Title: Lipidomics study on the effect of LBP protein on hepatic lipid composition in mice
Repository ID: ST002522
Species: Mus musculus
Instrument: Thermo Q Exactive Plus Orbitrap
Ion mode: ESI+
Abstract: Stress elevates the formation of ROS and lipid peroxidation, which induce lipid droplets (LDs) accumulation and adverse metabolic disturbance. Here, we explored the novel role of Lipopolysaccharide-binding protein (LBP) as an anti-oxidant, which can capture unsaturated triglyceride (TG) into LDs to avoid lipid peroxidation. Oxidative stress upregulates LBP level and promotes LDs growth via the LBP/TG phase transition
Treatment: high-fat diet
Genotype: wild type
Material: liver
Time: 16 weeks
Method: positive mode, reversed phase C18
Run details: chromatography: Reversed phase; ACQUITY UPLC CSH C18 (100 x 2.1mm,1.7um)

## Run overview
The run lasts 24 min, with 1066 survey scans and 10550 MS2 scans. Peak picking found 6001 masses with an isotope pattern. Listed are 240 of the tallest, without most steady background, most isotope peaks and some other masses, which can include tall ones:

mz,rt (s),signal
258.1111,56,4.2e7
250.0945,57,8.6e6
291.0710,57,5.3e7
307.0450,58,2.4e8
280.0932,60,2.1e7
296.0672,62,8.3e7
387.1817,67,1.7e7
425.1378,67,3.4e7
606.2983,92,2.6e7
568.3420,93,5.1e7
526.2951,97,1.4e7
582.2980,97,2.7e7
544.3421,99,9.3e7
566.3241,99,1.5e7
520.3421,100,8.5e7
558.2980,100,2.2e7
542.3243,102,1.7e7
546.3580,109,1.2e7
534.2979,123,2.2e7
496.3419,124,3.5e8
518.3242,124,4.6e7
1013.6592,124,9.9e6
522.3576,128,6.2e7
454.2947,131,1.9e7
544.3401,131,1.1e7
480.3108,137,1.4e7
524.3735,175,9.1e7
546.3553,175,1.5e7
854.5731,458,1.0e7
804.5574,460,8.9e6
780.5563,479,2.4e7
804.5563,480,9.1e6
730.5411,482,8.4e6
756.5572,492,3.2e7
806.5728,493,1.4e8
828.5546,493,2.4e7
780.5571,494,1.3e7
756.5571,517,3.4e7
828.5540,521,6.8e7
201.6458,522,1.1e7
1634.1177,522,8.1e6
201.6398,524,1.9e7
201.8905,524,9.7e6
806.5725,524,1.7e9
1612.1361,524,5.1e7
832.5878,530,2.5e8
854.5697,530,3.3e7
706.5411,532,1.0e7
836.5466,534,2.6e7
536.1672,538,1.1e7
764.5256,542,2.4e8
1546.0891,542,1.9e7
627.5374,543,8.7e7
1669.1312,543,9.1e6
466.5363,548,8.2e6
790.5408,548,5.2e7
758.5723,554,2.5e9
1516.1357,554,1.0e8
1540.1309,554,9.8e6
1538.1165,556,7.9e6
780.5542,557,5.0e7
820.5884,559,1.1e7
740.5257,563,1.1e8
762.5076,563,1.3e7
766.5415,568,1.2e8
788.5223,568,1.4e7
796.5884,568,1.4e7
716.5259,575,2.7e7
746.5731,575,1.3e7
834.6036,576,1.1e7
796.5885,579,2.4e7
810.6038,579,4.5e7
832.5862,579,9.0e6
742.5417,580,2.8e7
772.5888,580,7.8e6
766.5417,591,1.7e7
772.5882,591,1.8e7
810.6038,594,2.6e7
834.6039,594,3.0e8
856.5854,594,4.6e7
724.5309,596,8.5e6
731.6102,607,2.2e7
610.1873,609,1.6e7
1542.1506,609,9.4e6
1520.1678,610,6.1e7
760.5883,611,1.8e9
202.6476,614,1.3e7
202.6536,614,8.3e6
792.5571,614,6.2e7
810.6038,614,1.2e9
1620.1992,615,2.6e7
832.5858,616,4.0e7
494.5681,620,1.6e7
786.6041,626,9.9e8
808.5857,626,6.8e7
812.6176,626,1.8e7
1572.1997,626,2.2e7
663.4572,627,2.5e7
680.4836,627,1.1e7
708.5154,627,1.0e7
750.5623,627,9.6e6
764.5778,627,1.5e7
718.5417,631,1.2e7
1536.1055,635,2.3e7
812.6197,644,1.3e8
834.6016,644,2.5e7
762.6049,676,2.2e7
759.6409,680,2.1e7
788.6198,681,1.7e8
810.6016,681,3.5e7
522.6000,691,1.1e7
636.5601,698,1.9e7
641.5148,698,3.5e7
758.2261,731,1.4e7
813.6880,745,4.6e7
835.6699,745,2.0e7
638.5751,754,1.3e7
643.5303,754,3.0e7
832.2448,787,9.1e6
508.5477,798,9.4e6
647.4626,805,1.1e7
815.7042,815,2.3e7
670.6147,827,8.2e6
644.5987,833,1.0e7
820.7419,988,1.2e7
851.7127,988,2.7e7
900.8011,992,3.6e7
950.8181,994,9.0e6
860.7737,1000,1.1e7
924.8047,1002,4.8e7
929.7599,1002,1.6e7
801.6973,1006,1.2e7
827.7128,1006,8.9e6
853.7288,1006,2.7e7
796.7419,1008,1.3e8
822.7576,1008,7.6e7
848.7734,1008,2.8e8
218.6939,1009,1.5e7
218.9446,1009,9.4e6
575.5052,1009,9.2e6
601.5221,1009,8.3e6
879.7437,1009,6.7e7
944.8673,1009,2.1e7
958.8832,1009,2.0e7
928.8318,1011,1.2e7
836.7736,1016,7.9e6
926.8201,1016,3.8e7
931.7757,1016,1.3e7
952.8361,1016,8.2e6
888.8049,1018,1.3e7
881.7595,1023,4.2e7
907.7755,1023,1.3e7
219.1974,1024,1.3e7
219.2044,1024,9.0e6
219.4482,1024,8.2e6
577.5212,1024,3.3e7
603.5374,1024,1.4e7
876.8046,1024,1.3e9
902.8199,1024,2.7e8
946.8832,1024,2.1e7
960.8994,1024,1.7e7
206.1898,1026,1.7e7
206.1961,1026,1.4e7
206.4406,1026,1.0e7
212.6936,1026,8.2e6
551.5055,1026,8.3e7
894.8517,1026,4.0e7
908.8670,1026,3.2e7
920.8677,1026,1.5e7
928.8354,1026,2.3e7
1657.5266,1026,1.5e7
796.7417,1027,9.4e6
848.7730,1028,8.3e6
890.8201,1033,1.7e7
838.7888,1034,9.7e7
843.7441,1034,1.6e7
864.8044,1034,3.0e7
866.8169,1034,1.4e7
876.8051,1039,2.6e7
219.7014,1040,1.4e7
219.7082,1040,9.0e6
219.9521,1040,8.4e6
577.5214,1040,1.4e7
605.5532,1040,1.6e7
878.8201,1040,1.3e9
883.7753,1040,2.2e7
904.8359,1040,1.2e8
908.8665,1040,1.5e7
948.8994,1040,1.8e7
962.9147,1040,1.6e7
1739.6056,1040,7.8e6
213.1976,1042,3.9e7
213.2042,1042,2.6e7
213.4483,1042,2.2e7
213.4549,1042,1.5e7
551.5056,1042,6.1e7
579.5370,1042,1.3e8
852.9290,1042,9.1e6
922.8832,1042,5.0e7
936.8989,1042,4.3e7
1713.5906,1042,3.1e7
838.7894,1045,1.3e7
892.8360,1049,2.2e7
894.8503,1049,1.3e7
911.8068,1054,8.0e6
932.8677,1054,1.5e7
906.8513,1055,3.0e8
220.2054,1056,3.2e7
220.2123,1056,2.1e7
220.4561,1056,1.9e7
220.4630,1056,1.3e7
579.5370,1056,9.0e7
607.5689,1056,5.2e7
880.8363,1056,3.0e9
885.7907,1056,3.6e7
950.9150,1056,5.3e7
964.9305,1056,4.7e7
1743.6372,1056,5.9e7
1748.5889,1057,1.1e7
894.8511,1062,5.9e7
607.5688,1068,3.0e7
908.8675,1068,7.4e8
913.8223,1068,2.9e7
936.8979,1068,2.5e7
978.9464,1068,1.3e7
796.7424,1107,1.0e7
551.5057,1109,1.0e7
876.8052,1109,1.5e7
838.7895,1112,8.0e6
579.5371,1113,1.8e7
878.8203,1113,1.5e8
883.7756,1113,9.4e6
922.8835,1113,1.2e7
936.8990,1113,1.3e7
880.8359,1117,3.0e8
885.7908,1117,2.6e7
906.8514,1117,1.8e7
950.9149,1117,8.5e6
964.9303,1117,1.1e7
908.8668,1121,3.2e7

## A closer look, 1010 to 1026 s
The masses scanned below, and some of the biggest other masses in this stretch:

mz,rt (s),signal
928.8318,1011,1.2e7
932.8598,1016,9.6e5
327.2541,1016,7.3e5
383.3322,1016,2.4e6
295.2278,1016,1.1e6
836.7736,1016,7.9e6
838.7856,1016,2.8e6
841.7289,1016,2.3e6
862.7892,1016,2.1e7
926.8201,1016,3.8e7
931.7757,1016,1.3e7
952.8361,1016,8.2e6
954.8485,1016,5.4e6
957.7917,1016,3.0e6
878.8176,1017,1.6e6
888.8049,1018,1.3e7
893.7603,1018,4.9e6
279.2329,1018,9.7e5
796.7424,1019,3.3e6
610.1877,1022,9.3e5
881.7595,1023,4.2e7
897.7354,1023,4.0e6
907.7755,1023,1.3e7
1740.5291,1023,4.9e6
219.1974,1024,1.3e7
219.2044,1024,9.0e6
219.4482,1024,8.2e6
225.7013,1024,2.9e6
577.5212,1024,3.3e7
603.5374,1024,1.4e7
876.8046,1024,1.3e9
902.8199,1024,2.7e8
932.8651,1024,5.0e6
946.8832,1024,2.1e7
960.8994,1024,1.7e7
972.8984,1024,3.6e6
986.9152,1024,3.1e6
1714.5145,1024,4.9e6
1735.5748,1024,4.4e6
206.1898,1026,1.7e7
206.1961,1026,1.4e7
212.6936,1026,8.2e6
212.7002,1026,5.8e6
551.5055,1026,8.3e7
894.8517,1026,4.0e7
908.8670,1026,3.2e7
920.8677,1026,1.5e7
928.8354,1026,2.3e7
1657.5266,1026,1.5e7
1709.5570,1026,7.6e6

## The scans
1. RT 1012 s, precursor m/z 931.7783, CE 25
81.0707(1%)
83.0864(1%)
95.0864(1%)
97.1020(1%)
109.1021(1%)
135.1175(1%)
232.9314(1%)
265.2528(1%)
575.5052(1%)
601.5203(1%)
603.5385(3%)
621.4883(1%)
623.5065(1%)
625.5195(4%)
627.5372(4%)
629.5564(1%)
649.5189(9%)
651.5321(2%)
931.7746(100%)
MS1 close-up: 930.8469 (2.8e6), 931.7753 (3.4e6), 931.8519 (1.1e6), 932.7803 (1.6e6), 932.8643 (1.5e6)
Composition C59H104NaO6+; not identified further. (p = 0.93). Class: Glycerolipids.
Annotated peaks:
m/z 81.0707 C6H9+
m/z 83.0864 C6H11+
m/z 95.0864 C7H11+
m/z 97.1020 C7H13+
m/z 109.1021 C8H13+
m/z 135.1175 C10H15+
m/z 265.2528 C16H34NaO+
m/z 575.5052 C35H68NaO4+
m/z 601.5203 C37H70NaO4+
m/z 621.4883 C39H66NaO4+
m/z 625.5195 C39H70NaO4+
m/z 629.5564 C41H73O4+
m/z 931.7746 C59H104NaO6+ precursor

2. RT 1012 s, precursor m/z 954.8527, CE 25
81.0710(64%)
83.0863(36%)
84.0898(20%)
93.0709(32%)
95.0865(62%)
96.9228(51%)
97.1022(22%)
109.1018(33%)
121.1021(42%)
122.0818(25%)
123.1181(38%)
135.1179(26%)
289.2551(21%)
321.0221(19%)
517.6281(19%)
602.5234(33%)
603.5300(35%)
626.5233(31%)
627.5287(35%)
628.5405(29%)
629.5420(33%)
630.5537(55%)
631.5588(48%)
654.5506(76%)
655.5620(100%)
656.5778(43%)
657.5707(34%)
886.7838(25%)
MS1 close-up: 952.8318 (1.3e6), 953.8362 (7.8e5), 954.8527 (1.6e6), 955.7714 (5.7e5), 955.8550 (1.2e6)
Composition C61H112NO6+; not identified further. (p = 0.96). Class: Glycerolipids.
Annotated peaks:
m/z 81.0710 C6H9+
m/z 83.0863 C6H11+
m/z 93.0709 C7H9+
m/z 95.0865 C7H11+
m/z 97.1022 C7H13+
m/z 109.1018 C8H13+
m/z 121.1021 C9H13+
m/z 123.1181 C9H15+
m/z 135.1179 C10H15+
m/z 289.2551 C20H33O+
m/z 627.5287 C40H69NO4+•
m/z 629.5420 C40H71NO4+•
m/z 631.5588 C40H73NO4+•
m/z 654.5506 C42H72NO4+
m/z 656.5778 C43H76O4+•
m/z 886.7838 C60H102O4+•

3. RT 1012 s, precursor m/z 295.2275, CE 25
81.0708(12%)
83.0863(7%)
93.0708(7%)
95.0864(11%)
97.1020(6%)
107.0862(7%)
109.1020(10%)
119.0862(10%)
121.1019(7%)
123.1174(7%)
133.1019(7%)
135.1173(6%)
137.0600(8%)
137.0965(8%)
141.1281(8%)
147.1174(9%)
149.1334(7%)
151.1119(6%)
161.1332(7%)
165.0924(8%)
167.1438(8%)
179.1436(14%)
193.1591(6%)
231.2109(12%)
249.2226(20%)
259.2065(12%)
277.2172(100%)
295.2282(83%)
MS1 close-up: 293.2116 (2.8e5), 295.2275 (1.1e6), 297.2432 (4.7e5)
C18H31O3+; most likely C18H30O3 as [M+H]+. No structure assigned.

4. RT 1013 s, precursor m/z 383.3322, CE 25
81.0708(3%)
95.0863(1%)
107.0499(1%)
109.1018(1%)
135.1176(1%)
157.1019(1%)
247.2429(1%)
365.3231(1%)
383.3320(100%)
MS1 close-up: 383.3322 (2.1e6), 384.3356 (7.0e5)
Composition C27H43O+; not identified further. (p = 1.00). Class: Steroids and steroid derivatives.
Annotated peaks:
m/z 81.0708 C6H9+
m/z 95.0863 C7H11+
m/z 107.0499 C7H7O+
m/z 109.1018 C8H13+
m/z 135.1176 C10H15+
m/z 157.1019 C12H13+
m/z 365.3231 C27H41+ loss of H2O
m/z 383.3320 C27H43O+ precursor

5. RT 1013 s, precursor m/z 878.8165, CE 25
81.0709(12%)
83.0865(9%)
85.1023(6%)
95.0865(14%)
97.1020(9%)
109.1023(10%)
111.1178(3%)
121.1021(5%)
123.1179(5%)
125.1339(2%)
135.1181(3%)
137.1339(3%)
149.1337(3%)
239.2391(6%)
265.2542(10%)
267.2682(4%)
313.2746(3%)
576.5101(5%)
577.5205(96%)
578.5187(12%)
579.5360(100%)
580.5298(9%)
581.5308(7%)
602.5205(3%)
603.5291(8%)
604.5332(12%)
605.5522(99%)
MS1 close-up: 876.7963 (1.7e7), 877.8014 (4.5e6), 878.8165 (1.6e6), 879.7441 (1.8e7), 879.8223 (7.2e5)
Level 3: TG 52:1 | C55H104O6 | [M+NH4]+. Only the total of carbons and double bonds is known.
Annotated peaks:
m/z 81.0709 C6H9+
m/z 83.0865 C6H11+
m/z 85.1023 C6H13+
m/z 95.0865 C7H11+
m/z 97.1020 C7H13+
m/z 109.1023 C8H13+
m/z 121.1021 C9H13+
m/z 123.1179 C9H15+
m/z 239.2391 C16H31O+
m/z 265.2542 C18H33O+
m/z 578.5187 C36H68NO4+

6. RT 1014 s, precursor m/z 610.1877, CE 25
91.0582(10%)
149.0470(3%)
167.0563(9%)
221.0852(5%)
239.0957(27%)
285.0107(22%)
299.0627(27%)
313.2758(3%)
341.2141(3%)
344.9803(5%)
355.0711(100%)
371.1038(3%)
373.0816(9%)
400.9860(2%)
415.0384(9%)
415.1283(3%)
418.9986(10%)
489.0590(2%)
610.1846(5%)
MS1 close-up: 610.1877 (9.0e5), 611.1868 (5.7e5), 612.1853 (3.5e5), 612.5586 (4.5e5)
Likely siloxane background ion. (p = 0.95)

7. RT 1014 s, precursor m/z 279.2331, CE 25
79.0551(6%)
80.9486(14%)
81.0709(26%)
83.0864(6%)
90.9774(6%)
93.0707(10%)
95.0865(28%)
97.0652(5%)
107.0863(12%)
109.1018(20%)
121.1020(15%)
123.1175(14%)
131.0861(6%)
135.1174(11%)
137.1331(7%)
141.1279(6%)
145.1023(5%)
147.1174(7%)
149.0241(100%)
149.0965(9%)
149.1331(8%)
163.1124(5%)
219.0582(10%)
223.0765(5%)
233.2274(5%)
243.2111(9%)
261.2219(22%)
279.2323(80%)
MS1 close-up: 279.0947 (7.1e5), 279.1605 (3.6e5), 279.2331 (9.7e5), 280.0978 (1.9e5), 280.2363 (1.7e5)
Composition C18H31O2+; not identified further. The spectrum may be mixed.

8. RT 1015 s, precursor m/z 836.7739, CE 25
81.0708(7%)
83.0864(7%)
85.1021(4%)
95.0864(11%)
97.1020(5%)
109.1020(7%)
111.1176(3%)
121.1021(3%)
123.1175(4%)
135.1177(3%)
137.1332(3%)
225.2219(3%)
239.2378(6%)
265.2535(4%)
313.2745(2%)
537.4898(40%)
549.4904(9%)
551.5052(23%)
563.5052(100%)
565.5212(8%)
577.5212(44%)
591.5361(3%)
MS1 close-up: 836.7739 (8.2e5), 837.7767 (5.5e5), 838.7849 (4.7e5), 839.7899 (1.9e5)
[M+NH4]+ of TG 49:1, C52H98O6 (rule-based lipid annotation).
Annotated peaks:
m/z 81.0708 C6H9+
m/z 83.0864 C6H11+
m/z 85.1021 C6H13+
m/z 95.0864 C7H11+
m/z 97.1020 C7H13+
m/z 109.1020 C8H13+
m/z 549.4904 C35H65O4+

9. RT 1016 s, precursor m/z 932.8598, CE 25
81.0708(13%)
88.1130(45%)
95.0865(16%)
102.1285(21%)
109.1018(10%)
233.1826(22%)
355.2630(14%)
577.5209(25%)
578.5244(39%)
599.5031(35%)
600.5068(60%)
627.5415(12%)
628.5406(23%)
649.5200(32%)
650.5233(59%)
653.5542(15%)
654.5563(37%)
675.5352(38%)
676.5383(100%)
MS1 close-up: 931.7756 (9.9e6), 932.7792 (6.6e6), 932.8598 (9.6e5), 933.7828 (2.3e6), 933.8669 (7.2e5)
Composition C59H112NO6+; not identified further. The selected precursor is its M+2 isotope peak. The spectrum may be mixed.

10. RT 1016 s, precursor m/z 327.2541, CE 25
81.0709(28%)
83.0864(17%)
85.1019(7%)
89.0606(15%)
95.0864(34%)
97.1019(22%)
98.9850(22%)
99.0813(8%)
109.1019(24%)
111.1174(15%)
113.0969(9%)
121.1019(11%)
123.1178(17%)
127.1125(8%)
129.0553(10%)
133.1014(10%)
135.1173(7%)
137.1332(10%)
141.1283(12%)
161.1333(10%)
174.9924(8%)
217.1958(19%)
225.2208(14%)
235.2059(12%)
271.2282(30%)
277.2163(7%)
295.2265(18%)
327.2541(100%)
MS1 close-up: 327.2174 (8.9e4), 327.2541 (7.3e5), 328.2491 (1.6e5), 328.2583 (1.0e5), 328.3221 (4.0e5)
Composition C19H35O4+; not identified further. (p = 0.97).
Annotated peaks:
m/z 81.0709 C6H9+
m/z 83.0864 C6H11+
m/z 85.1019 C6H13+
m/z 95.0864 C7H11+
m/z 97.1019 C7H13+
m/z 99.0813 C6H11O+
m/z 109.1019 C8H13+
m/z 111.1174 C8H15+
m/z 113.0969 C7H13O+
m/z 121.1019 C9H13+
m/z 123.1178 C9H15+
m/z 127.1125 C8H15O+
m/z 129.0553 C6H9O3+
m/z 133.1014 C10H13+
m/z 135.1173 C10H15+
m/z 137.1332 C10H17+
m/z 141.1283 C9H17O+
m/z 161.1333 C12H17+
m/z 271.2282 C16H31O3+ loss of C3H4O
m/z 327.2541 C19H35O4+ precursor

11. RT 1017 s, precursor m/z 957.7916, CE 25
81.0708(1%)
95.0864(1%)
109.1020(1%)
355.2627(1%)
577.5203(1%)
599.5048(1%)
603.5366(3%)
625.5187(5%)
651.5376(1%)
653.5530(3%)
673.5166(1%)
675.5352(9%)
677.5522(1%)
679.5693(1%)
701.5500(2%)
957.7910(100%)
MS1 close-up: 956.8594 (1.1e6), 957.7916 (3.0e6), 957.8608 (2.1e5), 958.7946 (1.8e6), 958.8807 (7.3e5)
C61H106NaO6+; most likely C61H106O6 as [M+Na]+. No structure assigned. (p = 0.92). Class: Glycerolipids.
Annotated peaks:
m/z 81.0708 C6H9+
m/z 95.0864 C7H11+
m/z 109.1020 C8H13+
m/z 355.2627 C22H36NaO2+
m/z 577.5203 C35H70NaO4+
m/z 599.5048 C37H68NaO4+
m/z 603.5366 C37H72NaO4+
m/z 675.5352 C43H72NaO4+
m/z 677.5522 C43H74NaO4+
m/z 957.7910 C61H106NaO6+ precursor

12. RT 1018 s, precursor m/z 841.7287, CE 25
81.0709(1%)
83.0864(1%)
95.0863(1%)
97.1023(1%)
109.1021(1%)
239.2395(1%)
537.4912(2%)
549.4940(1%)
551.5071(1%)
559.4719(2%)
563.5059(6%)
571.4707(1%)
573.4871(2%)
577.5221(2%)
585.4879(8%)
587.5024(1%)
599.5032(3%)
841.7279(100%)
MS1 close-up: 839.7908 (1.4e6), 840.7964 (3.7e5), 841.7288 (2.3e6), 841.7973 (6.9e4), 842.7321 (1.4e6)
Comes out with scan 8, and together they fit one molecule, C52H98O6, as [M+NH4]+ there and [M+Na]+ here. That would make the ion C52H98NaO6+.
Annotated peaks:
m/z 81.0709 C6H9+
m/z 83.0864 C6H11+
m/z 95.0863 C7H11+
m/z 97.1023 C7H13+
m/z 109.1021 C8H13+
m/z 239.2395 C16H31O+
m/z 549.4940 C35H65O4+
m/z 559.4719 C34H64NaO4+
m/z 585.4879 C36H66NaO4+
m/z 841.7279 C52H98NaO6+ precursor

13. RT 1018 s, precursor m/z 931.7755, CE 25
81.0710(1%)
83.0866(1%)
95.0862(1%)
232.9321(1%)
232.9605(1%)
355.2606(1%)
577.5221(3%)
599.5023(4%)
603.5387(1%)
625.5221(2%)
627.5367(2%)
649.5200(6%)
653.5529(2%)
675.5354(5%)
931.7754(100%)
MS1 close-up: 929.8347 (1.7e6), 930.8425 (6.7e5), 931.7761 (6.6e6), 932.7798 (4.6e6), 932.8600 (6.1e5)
C59H104NaO6+; most likely C59H104O6 as [M+Na]+. No structure assigned. (p = 0.91). Class: Glycerolipids.
Annotated peaks:
m/z 81.0710 C6H9+
m/z 83.0866 C6H11+
m/z 95.0862 C7H11+
m/z 627.5367 C39H72NaO4+
m/z 649.5200 C41H70NaO4+
m/z 675.5354 C43H72NaO4+
m/z 931.7754 C59H104NaO6+ precursor

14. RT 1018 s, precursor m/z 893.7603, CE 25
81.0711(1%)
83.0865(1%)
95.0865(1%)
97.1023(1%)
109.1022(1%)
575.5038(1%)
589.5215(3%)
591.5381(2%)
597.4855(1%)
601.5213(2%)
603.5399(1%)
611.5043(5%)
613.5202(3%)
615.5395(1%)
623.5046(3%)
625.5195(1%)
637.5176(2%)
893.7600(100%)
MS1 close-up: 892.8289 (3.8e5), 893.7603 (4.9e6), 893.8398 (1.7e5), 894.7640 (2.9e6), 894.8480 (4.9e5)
Best ion formula, uncertain: C56H102NaO6+.
Annotated peaks:
m/z 81.0711 C6H9+
m/z 83.0865 C6H11+
m/z 95.0865 C7H11+
m/z 97.1023 C7H13+
m/z 109.1022 C8H13+
m/z 575.5038 C35H68NaO4+
m/z 601.5213 C37H70NaO4+
m/z 603.5399 C39H71O4+
m/z 611.5043 C38H68NaO4+
m/z 613.5202 C38H70NaO4+
m/z 623.5046 C39H68NaO4+
m/z 625.5195 C39H70NaO4+
m/z 893.7600 C56H102NaO6+ precursor

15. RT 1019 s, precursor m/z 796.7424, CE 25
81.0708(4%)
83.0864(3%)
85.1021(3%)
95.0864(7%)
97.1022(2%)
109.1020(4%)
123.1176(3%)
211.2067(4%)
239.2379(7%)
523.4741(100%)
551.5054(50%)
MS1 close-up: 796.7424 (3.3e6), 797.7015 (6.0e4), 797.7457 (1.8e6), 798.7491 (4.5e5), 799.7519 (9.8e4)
triacylglycerol; TG 46:0; C49H94O6; [M+NH4]+.
Annotated peaks:
m/z 95.0864 C7H11+
m/z 109.1020 C8H13+
m/z 211.2067 C14H27O+
m/z 239.2379 C16H31O+

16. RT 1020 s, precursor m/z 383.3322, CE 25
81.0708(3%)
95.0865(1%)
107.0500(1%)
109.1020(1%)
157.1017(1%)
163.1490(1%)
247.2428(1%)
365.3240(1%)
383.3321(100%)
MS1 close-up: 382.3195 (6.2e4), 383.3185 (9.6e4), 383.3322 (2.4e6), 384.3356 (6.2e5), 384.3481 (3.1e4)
Composition C27H43O+; not identified further. (p = 1.00). Class: Steroids and steroid derivatives.
Annotated peaks:
m/z 81.0708 C6H9+
m/z 95.0865 C7H11+
m/z 107.0500 C7H7O+
m/z 109.1020 C8H13+
m/z 157.1017 C12H13+
m/z 163.1490 C12H19+
m/z 365.3240 C27H41+ loss of H2O
m/z 383.3321 C27H43O+ precursor

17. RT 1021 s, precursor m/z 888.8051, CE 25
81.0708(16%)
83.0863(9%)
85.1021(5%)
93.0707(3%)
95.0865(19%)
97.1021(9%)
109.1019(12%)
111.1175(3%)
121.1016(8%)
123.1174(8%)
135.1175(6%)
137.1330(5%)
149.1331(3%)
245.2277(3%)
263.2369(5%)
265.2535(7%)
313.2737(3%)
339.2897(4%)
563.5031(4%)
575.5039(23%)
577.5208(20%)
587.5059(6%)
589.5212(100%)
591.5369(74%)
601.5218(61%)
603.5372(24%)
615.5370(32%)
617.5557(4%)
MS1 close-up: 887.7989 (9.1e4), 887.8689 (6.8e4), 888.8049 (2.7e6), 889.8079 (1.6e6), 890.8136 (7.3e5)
Lipid: TG 53:3 (C56H102O6, [M+NH4]+).
Annotated peaks:
m/z 81.0708 C6H9+
m/z 83.0863 C6H11+
m/z 85.1021 C6H13+
m/z 95.0865 C7H11+
m/z 97.1021 C7H13+
m/z 109.1019 C8H13+
m/z 121.1016 C9H13+
m/z 123.1174 C9H15+
m/z 135.1175 C10H15+
m/z 137.1330 C10H17+
m/z 587.5059 C38H67O4+
m/z 601.5218 C39H69O4+
m/z 603.5372 C39H71O4+
m/z 617.5557 C40H73O4+

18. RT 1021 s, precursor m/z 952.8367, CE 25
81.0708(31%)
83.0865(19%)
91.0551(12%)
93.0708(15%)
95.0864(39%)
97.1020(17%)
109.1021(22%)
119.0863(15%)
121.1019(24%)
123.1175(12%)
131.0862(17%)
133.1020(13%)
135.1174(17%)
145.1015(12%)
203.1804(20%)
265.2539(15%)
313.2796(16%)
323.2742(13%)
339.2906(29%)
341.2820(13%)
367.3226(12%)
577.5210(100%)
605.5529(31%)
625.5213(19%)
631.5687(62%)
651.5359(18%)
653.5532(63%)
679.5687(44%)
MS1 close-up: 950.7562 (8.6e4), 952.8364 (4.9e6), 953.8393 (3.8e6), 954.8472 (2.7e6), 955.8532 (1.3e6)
Elutes with scan 11, and together they fit one molecule, C61H106O6, as [M+Na]+ there and [M+NH4]+ here. Level 3: TG 58:6 | C61H106O6 | [M+NH4]+. Only the total of carbons and double bonds is known.
Annotated peaks:
m/z 81.0708 C6H9+
m/z 83.0865 C6H11+
m/z 91.0551 C7H7+
m/z 93.0708 C7H9+
m/z 95.0864 C7H11+
m/z 97.1020 C7H13+
m/z 109.1021 C8H13+
m/z 119.0863 C9H11+
m/z 121.1019 C9H13+
m/z 123.1175 C9H15+
m/z 131.0862 C10H11+
m/z 133.1020 C10H13+
m/z 135.1174 C10H15+
m/z 145.1015 C11H13+
m/z 203.1804 C15H23+
m/z 265.2539 C18H33O+
m/z 313.2796 C22H35N+•
m/z 367.3226 C23H43O3+
m/z 605.5529 C39H73O4+
m/z 631.5687 C41H75O4+
m/z 653.5532 C43H73O4+
m/z 679.5687 C45H75O4+

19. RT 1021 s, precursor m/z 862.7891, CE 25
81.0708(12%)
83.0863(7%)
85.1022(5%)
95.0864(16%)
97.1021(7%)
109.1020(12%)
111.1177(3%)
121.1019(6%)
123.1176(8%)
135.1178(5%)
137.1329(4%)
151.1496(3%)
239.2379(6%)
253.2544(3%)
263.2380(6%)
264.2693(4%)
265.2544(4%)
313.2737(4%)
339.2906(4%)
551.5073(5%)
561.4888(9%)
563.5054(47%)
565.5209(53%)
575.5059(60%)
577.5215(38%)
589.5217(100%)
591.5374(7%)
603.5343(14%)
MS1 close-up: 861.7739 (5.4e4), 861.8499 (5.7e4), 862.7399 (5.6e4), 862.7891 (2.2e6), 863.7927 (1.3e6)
triacylglycerol; TG 51:2; C54H100O6; [M+NH4]+. Only the total of carbons and double bonds is known.
Annotated peaks:
m/z 81.0708 C6H9+
m/z 83.0863 C6H11+
m/z 85.1022 C6H13+
m/z 95.0864 C7H11+
m/z 97.1021 C7H13+
m/z 109.1020 C8H13+
m/z 121.1019 C9H13+
m/z 123.1176 C9H15+
m/z 135.1178 C10H15+
m/z 239.2379 C16H31O+
m/z 263.2380 C18H31O+
m/z 265.2544 C18H33O+
m/z 551.5073 C35H67O4+
m/z 575.5059 C37H67O4+
m/z 577.5215 C37H69O4+
m/z 589.5217 C38H69O4+
m/z 591.5374 C38H71O4+

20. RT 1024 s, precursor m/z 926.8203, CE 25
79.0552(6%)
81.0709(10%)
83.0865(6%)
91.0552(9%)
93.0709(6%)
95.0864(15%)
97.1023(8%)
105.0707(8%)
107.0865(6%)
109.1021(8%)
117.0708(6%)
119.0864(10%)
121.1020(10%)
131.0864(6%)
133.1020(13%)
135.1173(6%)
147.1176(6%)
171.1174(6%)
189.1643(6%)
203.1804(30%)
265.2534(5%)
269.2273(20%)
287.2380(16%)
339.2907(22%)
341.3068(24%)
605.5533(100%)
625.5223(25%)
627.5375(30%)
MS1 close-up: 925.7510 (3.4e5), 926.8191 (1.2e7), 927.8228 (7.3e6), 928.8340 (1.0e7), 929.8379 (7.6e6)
Elutes with scan 13, and the two masses fit one molecule, C59H104O6, as [M+Na]+ there and [M+NH4]+ here. Lipid: TG 56:5 (C59H104O6, [M+NH4]+).
Annotated peaks:
m/z 79.0552 C6H7+
m/z 81.0709 C6H9+
m/z 83.0865 C6H11+
m/z 91.0552 C7H7+
m/z 93.0709 C7H9+
m/z 95.0864 C7H11+
m/z 97.1023 C7H13+
m/z 105.0707 C8H9+
m/z 107.0865 C8H11+
m/z 109.1021 C8H13+
m/z 117.0708 C9H9+
m/z 119.0864 C9H11+
m/z 121.1020 C9H13+
m/z 131.0864 C10H11+
m/z 133.1020 C10H13+
m/z 135.1173 C10H15+
m/z 147.1176 C11H15+
m/z 171.1174 C13H15+
m/z 189.1643 C14H21+
m/z 203.1804 C15H23+
m/z 341.3068 C21H41O3+
m/z 605.5533 C39H73O4+
m/z 625.5223 C41H69O4+
m/z 627.5375 C41H71O4+

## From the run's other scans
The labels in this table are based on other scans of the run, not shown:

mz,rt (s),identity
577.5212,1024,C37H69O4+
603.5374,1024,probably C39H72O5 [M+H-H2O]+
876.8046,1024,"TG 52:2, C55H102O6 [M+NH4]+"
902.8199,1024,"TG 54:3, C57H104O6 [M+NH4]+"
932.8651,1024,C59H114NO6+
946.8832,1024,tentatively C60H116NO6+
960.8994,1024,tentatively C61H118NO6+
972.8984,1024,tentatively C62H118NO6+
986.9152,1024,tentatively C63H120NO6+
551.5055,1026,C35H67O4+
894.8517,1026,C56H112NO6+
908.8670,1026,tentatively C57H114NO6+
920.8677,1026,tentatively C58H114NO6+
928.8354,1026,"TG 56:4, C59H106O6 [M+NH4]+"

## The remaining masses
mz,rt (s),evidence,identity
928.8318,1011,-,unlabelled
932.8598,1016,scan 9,perhaps an isotope peak of C59H112NO6+
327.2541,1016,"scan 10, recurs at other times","C19H35O4+ (perhaps background, or a peak's tail)"
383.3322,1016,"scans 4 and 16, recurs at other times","C27H43O+ (perhaps background, or a peak's tail)"
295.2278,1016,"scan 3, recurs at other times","probably C18H30O3 [M+H]+ (perhaps background, or a peak's tail)"
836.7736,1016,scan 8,"TG 49:1, C52H98O6 [M+NH4]+"
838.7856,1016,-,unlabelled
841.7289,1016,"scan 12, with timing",probably [M+Na]+ of the molecule that gives 836.7736 (TG 49:1)
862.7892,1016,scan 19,"TG 51:2, C54H100O6 [M+NH4]+"
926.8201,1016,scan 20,"TG 56:5, C59H104O6 [M+NH4]+"
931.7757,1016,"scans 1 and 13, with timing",probably [M+Na]+ of the molecule that gives 926.8201 (TG 56:5)
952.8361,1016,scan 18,"TG 58:6, C61H106O6 [M+NH4]+"
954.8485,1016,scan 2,C61H112NO6+
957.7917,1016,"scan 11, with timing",probably [M+Na]+ of the molecule that gives 952.8361 (TG 58:6)
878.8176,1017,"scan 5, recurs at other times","TG 52:1, C55H104O6 [M+NH4]+ (perhaps background, or a peak's tail)"
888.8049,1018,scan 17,"TG 53:3, C56H102O6 [M+NH4]+"
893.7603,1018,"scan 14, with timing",probably [M+Na]+ of the molecule that gives 888.8049 (TG 53:3)
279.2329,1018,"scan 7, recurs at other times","probably C18H31O2+ (the spectrum may be mixed) (perhaps background, or a peak's tail)"
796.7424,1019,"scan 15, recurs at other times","TG 46:0, C49H94O6 [M+NH4]+ (perhaps background, or a peak's tail)"
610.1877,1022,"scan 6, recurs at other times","probably a siloxane background ion (perhaps background, or a peak's tail)"
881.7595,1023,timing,probably [M+Na]+ of the molecule that gives 876.8046 (TG 52:2)
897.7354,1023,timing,probably [M+K]+ of the molecule that gives 876.8046 (TG 52:2)
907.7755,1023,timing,probably [M+Na]+ of the molecule that gives 902.8199 (TG 54:3)
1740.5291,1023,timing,probably [2M+Na]+ of the molecule that gives 876.8046 (TG 52:2)
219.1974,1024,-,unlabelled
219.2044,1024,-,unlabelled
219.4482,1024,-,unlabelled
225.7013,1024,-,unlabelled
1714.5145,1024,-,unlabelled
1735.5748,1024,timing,probably [2M+NH4]+ of the molecule that gives 876.8046 (TG 52:2)
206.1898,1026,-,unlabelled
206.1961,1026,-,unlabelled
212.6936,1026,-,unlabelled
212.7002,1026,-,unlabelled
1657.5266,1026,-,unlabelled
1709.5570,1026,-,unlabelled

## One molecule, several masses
- At 1016 s, 2 masses probably come from one molecule, TG 56:5 (C59H104O6): 926.8201 [M+NH4]+ and 931.7757 [M+Na]+.
- At 1016 s, 2 masses probably come from one molecule, TG 58:6 (C61H106O6): 952.8361 [M+NH4]+ and 957.7917 [M+Na]+.
- At 1016 s, 2 masses probably come from one molecule, TG 49:1 (C52H98O6): 836.7736 [M+NH4]+ and 841.7289 [M+Na]+.
- At 1018 s, 2 masses probably come from one molecule, TG 53:3 (C56H102O6): 888.8049 [M+NH4]+ and 893.7603 [M+Na]+.
- At 1024 s, 5 masses probably come from one molecule, TG 52:2 (C55H102O6): 876.8046 [M+NH4]+, 881.7595 [M+Na]+, 897.7354 [M+K]+, 1740.5291 [2M+Na]+ and 1735.5748 [2M+NH4]+.
- At 1024 s, 2 masses probably come from one molecule, TG 54:3 (C57H104O6): 902.8199 [M+NH4]+ and 907.7755 [M+Na]+.